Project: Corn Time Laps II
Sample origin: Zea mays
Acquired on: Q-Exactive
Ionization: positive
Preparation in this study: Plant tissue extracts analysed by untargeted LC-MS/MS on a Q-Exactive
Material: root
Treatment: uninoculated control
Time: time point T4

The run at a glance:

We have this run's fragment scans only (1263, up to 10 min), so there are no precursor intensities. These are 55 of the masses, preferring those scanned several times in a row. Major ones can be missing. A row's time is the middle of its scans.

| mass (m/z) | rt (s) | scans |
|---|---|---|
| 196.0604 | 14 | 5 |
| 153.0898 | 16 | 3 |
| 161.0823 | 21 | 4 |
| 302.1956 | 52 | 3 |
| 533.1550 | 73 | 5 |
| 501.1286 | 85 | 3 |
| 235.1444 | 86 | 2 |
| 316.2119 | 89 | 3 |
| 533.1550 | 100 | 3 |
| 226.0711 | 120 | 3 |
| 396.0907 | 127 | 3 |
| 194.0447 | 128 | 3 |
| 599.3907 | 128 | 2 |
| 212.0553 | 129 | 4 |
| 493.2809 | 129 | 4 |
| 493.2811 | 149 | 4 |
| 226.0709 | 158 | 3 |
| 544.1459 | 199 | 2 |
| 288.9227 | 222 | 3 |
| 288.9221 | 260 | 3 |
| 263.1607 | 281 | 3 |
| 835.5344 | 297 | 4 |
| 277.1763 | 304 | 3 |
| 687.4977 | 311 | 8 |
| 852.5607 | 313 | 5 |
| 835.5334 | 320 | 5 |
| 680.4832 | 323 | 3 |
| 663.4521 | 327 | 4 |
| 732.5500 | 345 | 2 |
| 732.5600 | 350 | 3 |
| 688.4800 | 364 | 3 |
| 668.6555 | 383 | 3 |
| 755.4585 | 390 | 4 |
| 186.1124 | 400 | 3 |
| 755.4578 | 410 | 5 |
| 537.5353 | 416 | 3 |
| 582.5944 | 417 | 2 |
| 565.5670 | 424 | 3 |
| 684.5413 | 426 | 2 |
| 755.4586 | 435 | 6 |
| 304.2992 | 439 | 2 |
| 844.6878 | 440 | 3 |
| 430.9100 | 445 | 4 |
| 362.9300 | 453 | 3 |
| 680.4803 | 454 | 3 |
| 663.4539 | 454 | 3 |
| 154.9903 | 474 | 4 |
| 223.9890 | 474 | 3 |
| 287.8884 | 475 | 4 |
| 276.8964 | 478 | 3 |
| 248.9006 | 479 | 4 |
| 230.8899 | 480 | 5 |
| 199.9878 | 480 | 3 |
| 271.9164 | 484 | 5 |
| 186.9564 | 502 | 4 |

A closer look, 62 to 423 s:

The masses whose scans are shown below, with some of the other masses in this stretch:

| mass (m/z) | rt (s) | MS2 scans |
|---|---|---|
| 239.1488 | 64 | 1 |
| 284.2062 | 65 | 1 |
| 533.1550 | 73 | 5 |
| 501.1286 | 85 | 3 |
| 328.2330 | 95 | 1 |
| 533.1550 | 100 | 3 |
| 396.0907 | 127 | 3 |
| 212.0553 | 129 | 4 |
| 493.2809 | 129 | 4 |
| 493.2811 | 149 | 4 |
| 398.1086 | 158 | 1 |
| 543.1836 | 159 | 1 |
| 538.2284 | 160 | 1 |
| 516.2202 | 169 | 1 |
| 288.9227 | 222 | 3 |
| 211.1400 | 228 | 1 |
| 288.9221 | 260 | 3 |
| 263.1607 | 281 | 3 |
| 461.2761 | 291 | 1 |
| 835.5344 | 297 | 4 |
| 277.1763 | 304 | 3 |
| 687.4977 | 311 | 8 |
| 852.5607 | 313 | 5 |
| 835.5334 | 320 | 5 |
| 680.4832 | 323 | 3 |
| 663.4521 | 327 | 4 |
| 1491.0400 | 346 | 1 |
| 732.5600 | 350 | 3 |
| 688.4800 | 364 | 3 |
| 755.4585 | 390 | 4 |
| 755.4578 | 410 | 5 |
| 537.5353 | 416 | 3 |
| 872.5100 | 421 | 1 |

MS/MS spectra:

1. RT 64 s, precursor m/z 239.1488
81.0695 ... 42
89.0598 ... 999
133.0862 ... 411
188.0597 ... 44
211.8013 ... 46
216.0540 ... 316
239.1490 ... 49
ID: Tentative composition C10H23O6+. May be an in-source fragment.
Fragment ions: 81.0695 C6H9+ | 89.0598 C4H9O2+ | 133.0862 C6H13O3+ | 239.1490 C10H23O6+ (precursor)

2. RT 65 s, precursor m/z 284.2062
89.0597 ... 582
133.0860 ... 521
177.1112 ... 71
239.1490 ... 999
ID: [M+NH4]+ of C12H26O6; best candidate, uncertain: 3,6,9,12,15-Pentaoxaheptadecan-1-ol, CCOCCOCCOCCOCCOCCO. Class: Organooxygen compounds.
Candidates for C12H26O6 [M+NH4]+, with the chance of each: 3,6,9,12,15-Pentaoxaheptadecan-1-ol, CCOCCOCCOCCOCCOCCO, p=0.55 | not listed, p=0.45
Fragment ions: 89.0597 C4H9O2+ | 133.0860 C6H13O3+ | 239.1490 C10H23O6+ (C2H7N lost)

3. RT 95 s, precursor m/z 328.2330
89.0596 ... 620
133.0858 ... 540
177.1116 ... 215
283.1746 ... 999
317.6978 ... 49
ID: [M+NH4]+ of C14H30O7; best candidate, uncertain: CCOCCOCCOCCOCCOCCOCCO.
Candidates for C14H30O7 [M+NH4]+, with the chance of each: CCOCCOCCOCCOCCOCCOCCO, p=0.63 | not listed, p=0.37
Fragment ions: 89.0596 C4H9O2+ | 133.0858 C6H13O3+ | 177.1116 C8H17O4+ | 283.1746 C12H27O7+ (C2H7N lost)

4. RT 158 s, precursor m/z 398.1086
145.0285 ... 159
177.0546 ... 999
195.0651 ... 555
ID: Tentative composition C17H20NO10+. Another ion of the same compound would help confirm this.
Fragment ions: 145.0285 C9H5O2+ | 177.0546 C10H9O3+ | 195.0651 C10H11O4+

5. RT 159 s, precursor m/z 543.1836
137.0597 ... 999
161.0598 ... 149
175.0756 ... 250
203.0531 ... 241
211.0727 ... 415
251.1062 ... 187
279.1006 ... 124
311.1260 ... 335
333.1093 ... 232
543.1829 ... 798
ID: Tentatively COc1cc(C2Oc3c(OC)cc(C=CCOC4OC(CO)C(O)C(O)C4O)cc3C2CO)ccc1O or a related isomer (C26H32O11, [M+Na]+).
Candidates for C26H32O11 [M+Na]+, with the chance of each: COc1cc(C2Oc3c(OC)cc(C=CCOC4OC(CO)C(O)C(O)C4O)cc3C2CO)ccc1O, p=0.35 | Dehydrodiconiferyl alcohol 4-O-beta-D-glucopyranoside, COc1cc(C2Oc3c(OC)cc(C=CCO)cc3C2CO)ccc1OC1OC(CO)C(O)C(O)C1O, p=0.08 | not listed, p=0.57
Fragment ions: 137.0597 C8H9O2+ | 161.0598 C10H9O2+ | 175.0756 C11H11O2+ | 203.0531 C6H12NaO6+ | 211.0727 C12H12NaO2+ | 251.1062 C17H15O2+ | 279.1006 C18H15O3+ | 311.1260 C17H20NaO4+ | 333.1093 C19H18NaO4+ | 543.1829 C26H32NaO11+ (precursor)

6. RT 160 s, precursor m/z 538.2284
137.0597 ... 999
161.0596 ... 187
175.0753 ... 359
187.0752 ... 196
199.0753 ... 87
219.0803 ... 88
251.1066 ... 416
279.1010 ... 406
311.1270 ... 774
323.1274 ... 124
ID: Appears at about the same time as scan 5, and the two masses fit one molecule, C26H32O11, as [M+Na]+ there and [M+NH4]+ here. From this scan alone: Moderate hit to Dehydrodiconiferyl alcohol 4-O-beta-D-glucopyranoside, COc1cc(C2Oc3c(OC)cc(C=CCO)cc3C2CO)ccc1OC1OC(CO)C(O)C(O)C1O; C26H32O11 as [M+NH4]+. The formula is firmer than the structure.
Fragment ions: 137.0597 C8H9O2+ | 161.0596 C10H9O2+ | 175.0753 C11H11O2+ | 187.0752 C12H11O2+ | 199.0753 C13H11O2+ | 219.0803 C16H11O+ | 251.1066 C17H15O2+ | 279.1010 C18H15O3+ | 311.1270 C19H19O4+

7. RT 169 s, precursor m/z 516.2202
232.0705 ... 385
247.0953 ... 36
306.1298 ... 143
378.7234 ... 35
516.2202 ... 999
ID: Tentative composition C25H35NNaO9+.
Candidates for C25H35NO9 [M+Na]+, with the chance of each: CC=Cc1cc(OC)c(OC(CO)C(NCCO)c2cc(OC)c(OC)c(OC)c2)c(OC)c1O (in silico), p=0.06 | COc1cc(C(NCCO)C(CO)Oc2c(OC)cc(C=CCO)cc2OC)cc(OC)c1OC, p=0.06 | not listed, p=0.88
Fragment ions: 232.0705 C11H13NaO4+• | 247.0953 C12H16NaO4+ | 516.2202 C25H35NNaO9+ (precursor)

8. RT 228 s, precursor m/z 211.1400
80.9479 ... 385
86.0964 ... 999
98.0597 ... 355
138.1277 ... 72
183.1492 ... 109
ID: Low-mass fragments fit 138.1277 C9H16N+, 86.0964 C5H12N+. Possible markers: 86.0964 (leucine or isoleucine immonium).

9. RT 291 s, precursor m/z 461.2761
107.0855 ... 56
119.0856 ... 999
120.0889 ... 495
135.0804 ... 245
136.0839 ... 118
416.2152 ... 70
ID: Low-mass fragments fit 135.0804 C9H11O+, 119.0856 C9H11+, 107.0855 C8H11+. Candidate ion formulas, none certain: C24H37N4O5+ 0.19.

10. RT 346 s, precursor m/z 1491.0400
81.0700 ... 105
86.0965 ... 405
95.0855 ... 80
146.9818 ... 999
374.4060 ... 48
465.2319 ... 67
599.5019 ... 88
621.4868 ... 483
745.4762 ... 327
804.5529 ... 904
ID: Tentative composition C84H150NO16P2+. Another ion of the same compound would help confirm this. Some main peaks are unassigned, so the spectrum may be mixed.

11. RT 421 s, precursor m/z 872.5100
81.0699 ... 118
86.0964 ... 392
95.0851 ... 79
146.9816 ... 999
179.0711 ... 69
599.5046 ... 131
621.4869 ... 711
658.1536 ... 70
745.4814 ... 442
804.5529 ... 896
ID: Low-mass fragments fit 95.0851 C7H11+, 86.0964 C5H12N+, 81.0699 C6H9+. Possible markers: 86.0964 (leucine or isoleucine immonium).

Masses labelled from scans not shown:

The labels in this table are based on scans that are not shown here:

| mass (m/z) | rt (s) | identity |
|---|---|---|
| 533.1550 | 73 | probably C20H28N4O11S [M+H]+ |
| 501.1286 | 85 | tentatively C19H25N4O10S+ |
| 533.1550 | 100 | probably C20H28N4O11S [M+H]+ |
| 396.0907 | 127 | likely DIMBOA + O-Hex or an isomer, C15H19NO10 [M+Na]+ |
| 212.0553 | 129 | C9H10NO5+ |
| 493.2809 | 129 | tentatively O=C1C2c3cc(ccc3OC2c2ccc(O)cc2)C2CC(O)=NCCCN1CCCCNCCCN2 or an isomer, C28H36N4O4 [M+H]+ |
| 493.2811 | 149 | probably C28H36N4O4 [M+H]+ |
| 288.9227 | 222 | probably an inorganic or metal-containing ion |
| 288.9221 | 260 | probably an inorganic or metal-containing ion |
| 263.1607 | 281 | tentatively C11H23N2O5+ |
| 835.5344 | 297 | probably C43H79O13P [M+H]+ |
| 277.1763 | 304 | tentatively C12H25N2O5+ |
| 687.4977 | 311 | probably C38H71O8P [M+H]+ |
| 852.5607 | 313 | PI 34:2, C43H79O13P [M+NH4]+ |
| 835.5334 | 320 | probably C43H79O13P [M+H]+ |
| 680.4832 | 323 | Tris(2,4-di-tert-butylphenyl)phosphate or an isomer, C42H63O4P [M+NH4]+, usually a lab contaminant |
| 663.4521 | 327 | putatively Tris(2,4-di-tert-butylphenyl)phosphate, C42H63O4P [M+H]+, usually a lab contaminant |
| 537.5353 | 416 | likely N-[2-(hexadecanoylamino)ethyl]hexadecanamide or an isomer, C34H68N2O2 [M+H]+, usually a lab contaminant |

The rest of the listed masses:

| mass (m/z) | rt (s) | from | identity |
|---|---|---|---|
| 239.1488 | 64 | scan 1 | tentatively C10H23O6+ |
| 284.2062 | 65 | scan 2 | tentatively 3,6,9,12,15-Pentaoxaheptadecan-1-ol, C12H26O6 [M+NH4]+, usually a lab contaminant |
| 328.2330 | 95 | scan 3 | tentatively CCOCCOCCOCCOCCOCCOCCO, C14H30O7 [M+NH4]+, usually a lab contaminant |
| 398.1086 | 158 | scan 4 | tentatively C17H20NO10+ |
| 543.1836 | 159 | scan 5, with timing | tentatively COc1cc(C2Oc3c(OC)cc(C=CCOC4OC(CO)C(O)C(O)C4O)cc3C2CO)ccc1O or an isomer, C26H32O11 [M+Na]+, though it may just be [M+Na]+ of the molecule that gives 538.2284 (C26H32O11) |
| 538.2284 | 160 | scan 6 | tentatively Dehydrodiconiferyl alcohol 4-O-beta-D-glucopyranoside or an isomer, C26H32O11 [M+NH4]+ |
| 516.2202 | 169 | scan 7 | tentatively C25H35NNaO9+ |
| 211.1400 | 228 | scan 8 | unknown |
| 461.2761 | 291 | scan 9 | unknown |
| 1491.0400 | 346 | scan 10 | tentatively C84H150NO16P2+ (the spectrum may be mixed) |
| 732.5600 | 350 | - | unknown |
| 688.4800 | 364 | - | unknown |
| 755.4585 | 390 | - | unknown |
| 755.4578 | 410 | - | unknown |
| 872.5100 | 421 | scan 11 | unknown |